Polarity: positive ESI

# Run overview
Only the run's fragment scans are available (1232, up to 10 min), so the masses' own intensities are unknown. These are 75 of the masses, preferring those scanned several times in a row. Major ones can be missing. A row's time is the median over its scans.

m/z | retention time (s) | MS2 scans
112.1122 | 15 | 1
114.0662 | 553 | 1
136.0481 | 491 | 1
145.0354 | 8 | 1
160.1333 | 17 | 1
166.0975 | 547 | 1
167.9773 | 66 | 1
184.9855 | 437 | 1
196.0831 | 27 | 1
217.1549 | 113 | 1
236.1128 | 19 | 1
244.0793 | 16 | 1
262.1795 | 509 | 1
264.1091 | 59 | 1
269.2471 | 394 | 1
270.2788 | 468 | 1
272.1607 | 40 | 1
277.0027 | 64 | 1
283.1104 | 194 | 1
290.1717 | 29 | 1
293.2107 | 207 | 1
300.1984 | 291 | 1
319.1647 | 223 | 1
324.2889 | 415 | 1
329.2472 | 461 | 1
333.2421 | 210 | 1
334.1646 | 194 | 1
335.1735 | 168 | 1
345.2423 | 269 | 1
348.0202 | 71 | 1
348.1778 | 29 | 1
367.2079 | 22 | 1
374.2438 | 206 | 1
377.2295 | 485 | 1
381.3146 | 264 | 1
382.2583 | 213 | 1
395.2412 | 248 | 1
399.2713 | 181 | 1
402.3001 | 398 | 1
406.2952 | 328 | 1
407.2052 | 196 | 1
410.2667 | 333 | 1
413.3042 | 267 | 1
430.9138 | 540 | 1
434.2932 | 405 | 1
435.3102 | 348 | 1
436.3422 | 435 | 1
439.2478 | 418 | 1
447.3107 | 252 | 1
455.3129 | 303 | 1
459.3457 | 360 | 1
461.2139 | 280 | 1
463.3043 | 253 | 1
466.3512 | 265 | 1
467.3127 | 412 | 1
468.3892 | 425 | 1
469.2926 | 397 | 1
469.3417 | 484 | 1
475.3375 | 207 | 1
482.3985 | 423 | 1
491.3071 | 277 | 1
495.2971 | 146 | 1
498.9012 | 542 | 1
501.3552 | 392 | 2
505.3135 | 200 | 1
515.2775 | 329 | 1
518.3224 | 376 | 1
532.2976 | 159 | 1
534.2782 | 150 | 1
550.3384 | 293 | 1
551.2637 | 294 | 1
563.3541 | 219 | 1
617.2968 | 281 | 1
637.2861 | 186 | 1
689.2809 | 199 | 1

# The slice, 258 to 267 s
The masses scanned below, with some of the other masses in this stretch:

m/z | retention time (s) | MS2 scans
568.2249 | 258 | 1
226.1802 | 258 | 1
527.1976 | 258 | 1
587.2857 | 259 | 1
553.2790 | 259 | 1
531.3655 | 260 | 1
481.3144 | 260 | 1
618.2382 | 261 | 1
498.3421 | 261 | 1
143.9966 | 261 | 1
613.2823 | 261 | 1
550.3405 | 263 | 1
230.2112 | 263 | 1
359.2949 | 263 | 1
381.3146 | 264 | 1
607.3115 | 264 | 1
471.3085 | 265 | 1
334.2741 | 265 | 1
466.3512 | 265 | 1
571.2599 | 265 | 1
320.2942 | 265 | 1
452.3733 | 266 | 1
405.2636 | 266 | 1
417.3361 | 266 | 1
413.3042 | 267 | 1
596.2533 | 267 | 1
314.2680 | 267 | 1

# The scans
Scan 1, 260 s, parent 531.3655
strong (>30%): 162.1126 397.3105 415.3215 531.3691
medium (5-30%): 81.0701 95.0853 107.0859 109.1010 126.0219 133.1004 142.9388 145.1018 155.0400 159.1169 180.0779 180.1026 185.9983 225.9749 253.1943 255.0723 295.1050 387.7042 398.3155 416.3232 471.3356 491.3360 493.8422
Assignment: Small ions: 162.1126 C7H16NO3+, 159.1169 C12H15+, 145.1018 C11H13+, 109.1010 C8H13+, 107.0859 C8H11+, 95.0853 C7H11+, 81.0701 C6H9+.

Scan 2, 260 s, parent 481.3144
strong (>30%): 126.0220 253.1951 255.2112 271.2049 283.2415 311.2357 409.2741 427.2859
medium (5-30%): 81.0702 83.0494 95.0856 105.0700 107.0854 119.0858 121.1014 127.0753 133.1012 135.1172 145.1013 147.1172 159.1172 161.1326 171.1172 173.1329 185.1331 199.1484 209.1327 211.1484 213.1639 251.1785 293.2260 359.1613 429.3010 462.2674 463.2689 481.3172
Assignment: Ion C27H45O7+, likely [M+H]+ of C27H44O7; structure open. (p = 0.82).
Peak formulas, by exact mass: 81.0702: C6H9+; 83.0494: C5H7O+; 95.0856: C7H11+; 105.0700: C8H9+; 107.0854: C8H11+; 119.0858: C9H11+; 121.1014: C9H13+; 127.0753: C7H11O2+; 133.1012: C10H13+; 135.1172: C10H15+; 145.1013: C11H13+; 147.1172: C11H15+; 159.1172: C12H15+; 161.1326: C12H17+; 171.1172: C13H15+; 173.1329: C13H17+; 185.1331: C14H17+; 199.1484: C15H19+; 209.1327: C16H17+; 211.1484: C16H19+; 213.1639: C16H21+; 253.1951: C19H25+; 255.2112: C19H27+; 271.2049: C19H27O+; 283.2415: C21H31+; 409.2741: C27H37O3+; 427.2859: C27H39O4+ (loss of 3 H2O); 481.3172: C27H45O7+ precursor

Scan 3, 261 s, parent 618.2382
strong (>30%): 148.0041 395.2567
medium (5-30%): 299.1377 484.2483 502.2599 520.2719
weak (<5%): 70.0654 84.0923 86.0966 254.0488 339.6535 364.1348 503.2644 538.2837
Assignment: [M+Na]+ of C26H45NO10S2; a weak lead is 3-Sulfocholyltaurine, CC(CCC(=O)NCCS(=O)(=O)O)C1CCC2C3C(O)CC4CC(OS(=O)(=O)O)CCC4(C)C3CC(O)C12C or something close to it. (p = 0.51). Likely class: Steroids and steroid derivatives.
Peak formulas, by exact mass: 70.0654: C4H8N+; 148.0041: C2H7NNaO3S+; 502.2599: C25H42O8S+•; 520.2719: C26H43NNaO6S+ (loss of H2O4S)
Chance of each structure for C26H45NO10S2 [M+Na]+: 0.14 3-Sulfocholyltaurine, CC(CCC(=O)NCCS(=O)(=O)O)C1CCC2C3C(O)CC4CC(OS(=O)(=O)O)CCC4(C)C3CC(O)C12C; 0.09 CC(CCC(=O)NCCS(=O)(=O)O)C1CCC2C3C(OS(=O)(=O)O)CC4CC(O)CCC4(C)C3CC(O)C12C; 0.07 CC(CCC(=O)NCCS(=O)(=O)O)C1CCC2C3C(OS(=O)(=O)O)C(O)C4CC(O)CCC4(C)C3CCC12C; 0.70 something else

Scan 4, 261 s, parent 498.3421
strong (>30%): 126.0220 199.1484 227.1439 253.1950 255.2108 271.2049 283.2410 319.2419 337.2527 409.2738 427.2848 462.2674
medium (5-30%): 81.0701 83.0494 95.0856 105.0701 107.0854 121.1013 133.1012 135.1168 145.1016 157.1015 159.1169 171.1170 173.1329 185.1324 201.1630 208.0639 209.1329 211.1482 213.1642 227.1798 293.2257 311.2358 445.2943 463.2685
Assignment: Elutes with scan 2, and the two masses fit one molecule, C27H44O7, as [M+H]+ there and [M+NH4]+ here. The ion is then C27H48NO7+.
Peak formulas, by exact mass: 81.0701: C6H9+; 83.0494: C5H7O+; 95.0856: C7H11+; 105.0701: C8H9+; 107.0854: C8H11+; 121.1013: C9H13+; 133.1012: C10H13+; 135.1168: C10H15+; 145.1016: C11H13+; 157.1015: C12H13+; 159.1169: C12H15+; 171.1170: C13H15+; 173.1329: C13H17+; 185.1324: C14H17+; 199.1484: C15H19+; 201.1630: C15H21+; 209.1329: C16H17+; 211.1482: C16H19+; 213.1642: C16H21+; 227.1439: C16H19O+; 227.1798: C17H23+; 253.1950: C19H25+; 255.2108: C19H27+; 271.2049: C19H27O+; 319.2419: C24H31+; 337.2527: C24H33O+; 409.2738: C27H37O3+; 427.2848: C27H39O4+; 445.2943: C27H41O5+ (loss of 2 H2O + NH3)

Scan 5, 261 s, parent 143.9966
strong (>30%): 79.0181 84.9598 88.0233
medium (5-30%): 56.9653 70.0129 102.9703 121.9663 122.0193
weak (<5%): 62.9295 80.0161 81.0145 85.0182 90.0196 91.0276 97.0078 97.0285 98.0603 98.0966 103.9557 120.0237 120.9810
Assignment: Likely inorganic or metal-containing ion. A better scan would help confirm this. (p = 0.76)

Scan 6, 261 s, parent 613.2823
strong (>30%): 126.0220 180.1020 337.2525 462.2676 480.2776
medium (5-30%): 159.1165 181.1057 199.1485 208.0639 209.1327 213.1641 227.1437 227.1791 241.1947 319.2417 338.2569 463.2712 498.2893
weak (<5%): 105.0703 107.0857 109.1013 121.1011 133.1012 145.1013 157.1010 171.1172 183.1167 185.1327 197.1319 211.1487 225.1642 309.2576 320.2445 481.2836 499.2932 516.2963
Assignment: Ion formula C26H49N2O10S2+; adduct and structure open. (p = 0.99). Likely class: Steroids and steroid derivatives.
Peak formulas, by exact mass: 126.0220: C2H8NO3S+; 159.1165: C12H15+; 180.1020: C10H14NO2+; 199.1485: C15H19+; 208.0639: C7H14NO4S+; 213.1641: C16H21+; 227.1437: C16H19O+; 227.1791: C17H23+; 241.1947: C18H25+

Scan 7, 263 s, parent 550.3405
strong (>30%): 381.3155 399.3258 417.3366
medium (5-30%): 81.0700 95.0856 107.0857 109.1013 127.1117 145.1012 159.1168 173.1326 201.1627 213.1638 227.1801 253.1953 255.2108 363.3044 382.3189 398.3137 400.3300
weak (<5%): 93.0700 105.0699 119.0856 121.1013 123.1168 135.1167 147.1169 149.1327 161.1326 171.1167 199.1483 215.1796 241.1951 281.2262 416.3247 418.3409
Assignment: Ion C27H52NO8S+, likely [M+NH4]+ of C27H48O8S; structure open.

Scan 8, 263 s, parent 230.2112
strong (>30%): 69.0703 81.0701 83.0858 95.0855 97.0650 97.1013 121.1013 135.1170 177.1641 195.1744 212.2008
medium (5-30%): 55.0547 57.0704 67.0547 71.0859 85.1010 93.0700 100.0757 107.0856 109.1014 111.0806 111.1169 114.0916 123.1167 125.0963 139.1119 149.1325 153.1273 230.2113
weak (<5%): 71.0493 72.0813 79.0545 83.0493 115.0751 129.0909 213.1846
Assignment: Ion formula C13H28NO2+; adduct and structure open. (p = 0.99).
Peak formulas, by exact mass: 55.0547: C4H7+; 57.0704: C4H9+; 67.0547: C5H7+; 69.0703: C5H9+; 71.0493: C4H7O+; 71.0859: C5H11+; 79.0545: C6H7+; 81.0701: C6H9+; 83.0858: C6H11+; 85.1010: C6H13+; 93.0700: C7H9+; 95.0855: C7H11+; 97.0650: C6H9O+; 97.1013: C7H13+; 100.0757: C5H10NO+; 107.0856: C8H11+; 109.1014: C8H13+; 111.0806: C7H11O+; 111.1169: C8H15+; 114.0916: C6H12NO+; 121.1013: C9H13+; 123.1167: C9H15+; 125.0963: C8H13O+; 129.0909: C7H13O2+; 135.1170: C10H15+; 149.1325: C11H17+; 153.1273: C10H17O+; 177.1641: C13H21+ (loss of 2 H2O + NH3); 195.1744: C13H23O+ (loss of H2O + NH3); 212.2008: C13H26NO+ (loss of H2O); 213.1846: C13H25O2+ (loss of NH3); 230.2113: C13H28NO2+ precursor

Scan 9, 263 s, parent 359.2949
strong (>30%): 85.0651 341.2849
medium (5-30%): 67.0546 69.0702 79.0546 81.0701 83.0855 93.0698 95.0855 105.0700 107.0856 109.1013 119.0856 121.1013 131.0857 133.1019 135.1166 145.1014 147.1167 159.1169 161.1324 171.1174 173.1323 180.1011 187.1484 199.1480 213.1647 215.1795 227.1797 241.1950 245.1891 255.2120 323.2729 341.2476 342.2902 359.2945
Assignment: Ion formula C24H39O2+; adduct and structure open. (p = 1.00). Likely class: Steroids and steroid derivatives.
Peak formulas, by exact mass: 67.0546: C5H7+; 69.0702: C5H9+; 79.0546: C6H7+; 81.0701: C6H9+; 83.0855: C6H11+; 85.0651: C5H9O+; 93.0698: C7H9+; 95.0855: C7H11+; 105.0700: C8H9+; 107.0856: C8H11+; 109.1013: C8H13+; 119.0856: C9H11+; 121.1013: C9H13+; 131.0857: C10H11+; 133.1019: C10H13+; 135.1166: C10H15+; 145.1014: C11H13+; 147.1167: C11H15+; 159.1169: C12H15+; 161.1324: C12H17+; 171.1174: C13H15+; 173.1323: C13H17+; 187.1484: C14H19+; 199.1480: C15H19+; 213.1647: C16H21+; 215.1795: C16H23+; 227.1797: C17H23+; 241.1950: C18H25+; 255.2120: C19H27+; 323.2729: C24H35+ (loss of 2 H2O); 341.2849: C24H37O+ (loss of H2O); 359.2945: C24H39O2+ precursor

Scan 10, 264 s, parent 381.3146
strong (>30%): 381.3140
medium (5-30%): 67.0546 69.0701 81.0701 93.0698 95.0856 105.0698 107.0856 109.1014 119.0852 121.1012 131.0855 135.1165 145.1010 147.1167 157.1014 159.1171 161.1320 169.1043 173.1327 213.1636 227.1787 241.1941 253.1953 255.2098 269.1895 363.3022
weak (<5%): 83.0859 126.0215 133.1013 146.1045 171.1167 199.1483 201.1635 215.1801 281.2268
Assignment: Ion formula C27H41O+; adduct and structure open. (p = 1.00). Likely class: Steroids and steroid derivatives. May be an in-source fragment.
Peak formulas, by exact mass: 67.0546: C5H7+; 69.0701: C5H9+; 81.0701: C6H9+; 83.0859: C6H11+; 93.0698: C7H9+; 95.0856: C7H11+; 105.0698: C8H9+; 107.0856: C8H11+; 109.1014: C8H13+; 119.0852: C9H11+; 121.1012: C9H13+; 131.0855: C10H11+; 133.1013: C10H13+; 135.1165: C10H15+; 145.1010: C11H13+; 147.1167: C11H15+; 157.1014: C12H13+; 159.1171: C12H15+; 161.1320: C12H17+; 171.1167: C13H15+; 173.1327: C13H17+; 199.1483: C15H19+; 201.1635: C15H21+; 213.1636: C16H21+; 215.1801: C16H23+; 227.1787: C17H23+; 253.1953: C19H25+; 255.2098: C19H27+; 269.1895: C19H25O+; 281.2268: C21H29+; 381.3140: C27H41O+ precursor

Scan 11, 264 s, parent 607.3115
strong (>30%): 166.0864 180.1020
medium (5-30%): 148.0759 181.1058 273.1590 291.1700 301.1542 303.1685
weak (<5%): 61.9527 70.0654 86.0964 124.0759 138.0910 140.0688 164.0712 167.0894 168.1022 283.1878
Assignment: Ion formula C33H43N4O7+; adduct and structure open. (p = 0.97). Likely class: Tetrapyrroles and derivatives.
Peak formulas, by exact mass: 124.0759: C7H10NO+; 148.0759: C9H10NO+; 166.0864: C9H12NO2+; 180.1020: C10H14NO2+; 273.1590: C16H21N2O2+; 291.1700: C16H23N2O3+; 301.1542: C17H21N2O3+

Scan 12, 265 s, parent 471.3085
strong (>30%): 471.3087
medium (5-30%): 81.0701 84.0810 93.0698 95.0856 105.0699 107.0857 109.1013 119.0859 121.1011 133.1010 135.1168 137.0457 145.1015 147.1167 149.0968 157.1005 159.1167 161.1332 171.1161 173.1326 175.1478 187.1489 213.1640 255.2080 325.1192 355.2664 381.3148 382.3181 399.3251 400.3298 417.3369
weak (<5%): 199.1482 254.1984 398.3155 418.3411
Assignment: Small ions: 173.1326 C13H17+, 161.1332 C12H17+, 159.1167 C12H15+, 149.0968 C10H13O+, 147.1167 C11H15+, 145.1015 C11H13+, 137.0457 C5H5N4O+, 135.1168 C10H15+, 133.1010 C10H13+, 121.1011 C9H13+, 119.0859 C9H11+, 109.1013 C8H13+, 107.0857 C8H11+, 105.0699 C8H9+, 95.0856 C7H11+, 93.0698 C7H9+, 84.0810 C5H10N+, 81.0701 C6H9+. Possible markers: 84.0810 (lysine or pipecolate immonium).

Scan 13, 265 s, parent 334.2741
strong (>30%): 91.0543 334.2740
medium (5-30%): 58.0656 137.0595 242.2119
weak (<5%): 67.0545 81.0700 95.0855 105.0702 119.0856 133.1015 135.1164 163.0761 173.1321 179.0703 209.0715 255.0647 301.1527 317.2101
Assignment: Ion C21H36NO2+, likely [M]+ of C21H36NO2; structure open. (p = 0.91).
Peak formulas, by exact mass: 58.0656: C3H8N+; 81.0700: C6H9+; 91.0543: C7H7+; 95.0855: C7H11+; 119.0856: C9H11+; 135.1164: C10H15+; 137.0595: C8H9O2+; 173.1321: C13H17+; 242.2119: C14H28NO2+ (loss of C7H8); 334.2740: C21H36NO2+ precursor
Chance of each structure for C21H36NO2 [M]+: 0.22 C[N+](C)(CCCCCCCCCCCC(=O)O)Cc1ccccc1 (in silico); 0.78 something else

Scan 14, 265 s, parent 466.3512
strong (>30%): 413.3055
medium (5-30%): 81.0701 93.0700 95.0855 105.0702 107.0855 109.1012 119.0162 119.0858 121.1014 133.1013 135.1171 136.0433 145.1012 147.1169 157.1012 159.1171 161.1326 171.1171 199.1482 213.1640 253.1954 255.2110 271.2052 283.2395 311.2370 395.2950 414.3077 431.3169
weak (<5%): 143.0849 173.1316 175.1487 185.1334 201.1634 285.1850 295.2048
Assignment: Ion C27H48NO5+, likely [M+NH4]+ of C27H44O5; structure open. (p = 0.95). Likely class: Steroids and steroid derivatives.
Peak formulas, by exact mass: 81.0701: C6H9+; 93.0700: C7H9+; 95.0855: C7H11+; 105.0702: C8H9+; 107.0855: C8H11+; 109.1012: C8H13+; 119.0858: C9H11+; 121.1014: C9H13+; 133.1013: C10H13+; 135.1171: C10H15+; 143.0849: C11H11+; 145.1012: C11H13+; 147.1169: C11H15+; 157.1012: C12H13+; 159.1171: C12H15+; 161.1326: C12H17+; 171.1171: C13H15+; 173.1316: C13H17+; 175.1487: C13H19+; 185.1334: C14H17+; 199.1482: C15H19+; 201.1634: C15H21+; 213.1640: C16H21+; 253.1954: C19H25+; 255.2110: C19H27+; 395.2950: C27H39O2+; 413.3055: C27H41O3+ (loss of 2 H2O + NH3); 431.3169: C27H43O4+ (loss of H2O + NH3)
Chance of each structure for C27H44O5 [M+NH4]+: 0.07 CC(=CCCC(C)C1CCC2C3C(O)CC4CC(O)CCC4(C)C3CC(O)C12C)C(=O)O; 0.07 CC(CCC(O)C(C)C(=O)O)C1CCC2C3C(O)C=C4CC(O)CCC4(C)C3CCC12C; 0.86 something else

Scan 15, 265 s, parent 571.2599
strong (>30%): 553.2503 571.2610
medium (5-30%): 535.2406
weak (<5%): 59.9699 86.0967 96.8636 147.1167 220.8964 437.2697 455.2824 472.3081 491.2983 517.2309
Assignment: Formula candidates: C29H44KN2O5S+ 0.23. Precursor loses H2O to 553.2503, 2 H2O to 535.2406. Small ions: 147.1167 C11H15+, 86.0967 C5H12N+.

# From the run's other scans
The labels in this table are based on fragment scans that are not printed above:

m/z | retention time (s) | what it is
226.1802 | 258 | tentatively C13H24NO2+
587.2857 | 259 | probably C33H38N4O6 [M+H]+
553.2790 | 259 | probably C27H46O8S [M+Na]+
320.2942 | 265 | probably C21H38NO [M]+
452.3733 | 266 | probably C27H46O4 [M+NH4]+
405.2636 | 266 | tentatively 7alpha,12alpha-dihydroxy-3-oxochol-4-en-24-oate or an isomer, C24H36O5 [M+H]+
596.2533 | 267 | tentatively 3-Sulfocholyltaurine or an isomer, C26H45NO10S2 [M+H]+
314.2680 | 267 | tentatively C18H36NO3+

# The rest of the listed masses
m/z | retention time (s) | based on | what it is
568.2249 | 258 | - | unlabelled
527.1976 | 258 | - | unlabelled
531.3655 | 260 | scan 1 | unlabelled
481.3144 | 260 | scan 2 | probably C27H44O7 [M+H]+
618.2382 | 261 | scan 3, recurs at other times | tentatively 3-Sulfocholyltaurine or an isomer, C26H45NO10S2 [M+Na]+ (perhaps background, or a peak's tail)
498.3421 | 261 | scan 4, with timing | probably [M+NH4]+ of the molecule that gives 481.3144 (C27H44O7)
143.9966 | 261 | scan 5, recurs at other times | probably an inorganic or metal-containing ion (perhaps background, or a peak's tail)
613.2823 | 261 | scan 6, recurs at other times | C26H49N2O10S2+ (perhaps background, or a peak's tail)
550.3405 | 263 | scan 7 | probably C27H48O8S [M+NH4]+
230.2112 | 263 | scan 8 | C13H28NO2+
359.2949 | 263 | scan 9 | C24H39O2+
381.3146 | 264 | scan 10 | C27H41O+
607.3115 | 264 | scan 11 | C33H43N4O7+
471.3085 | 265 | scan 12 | unlabelled
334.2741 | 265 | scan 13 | probably C21H36NO2 [M]+
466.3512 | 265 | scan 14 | probably C27H44O5 [M+NH4]+
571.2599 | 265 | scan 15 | unlabelled
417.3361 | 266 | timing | probably [M+H-H2O]+ of the molecule that gives 452.3733 (C27H46O4)
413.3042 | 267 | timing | probably [M+H-2H2O]+ of the molecule that gives 466.3512 (C27H44O5)

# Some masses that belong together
- At 260 s, 2 masses probably come from one molecule, C27H44O7: 481.3144 [M+H]+ and 498.3421 [M+NH4]+.
- At 265 s, 2 masses probably come from one molecule, C27H44O5: 466.3512 [M+NH4]+ and 413.3042 [M+H-2H2O]+.
- At 266 s, 2 masses probably come from one molecule, C27H46O4: 452.3733 [M+NH4]+ and 417.3361 [M+H-H2O]+.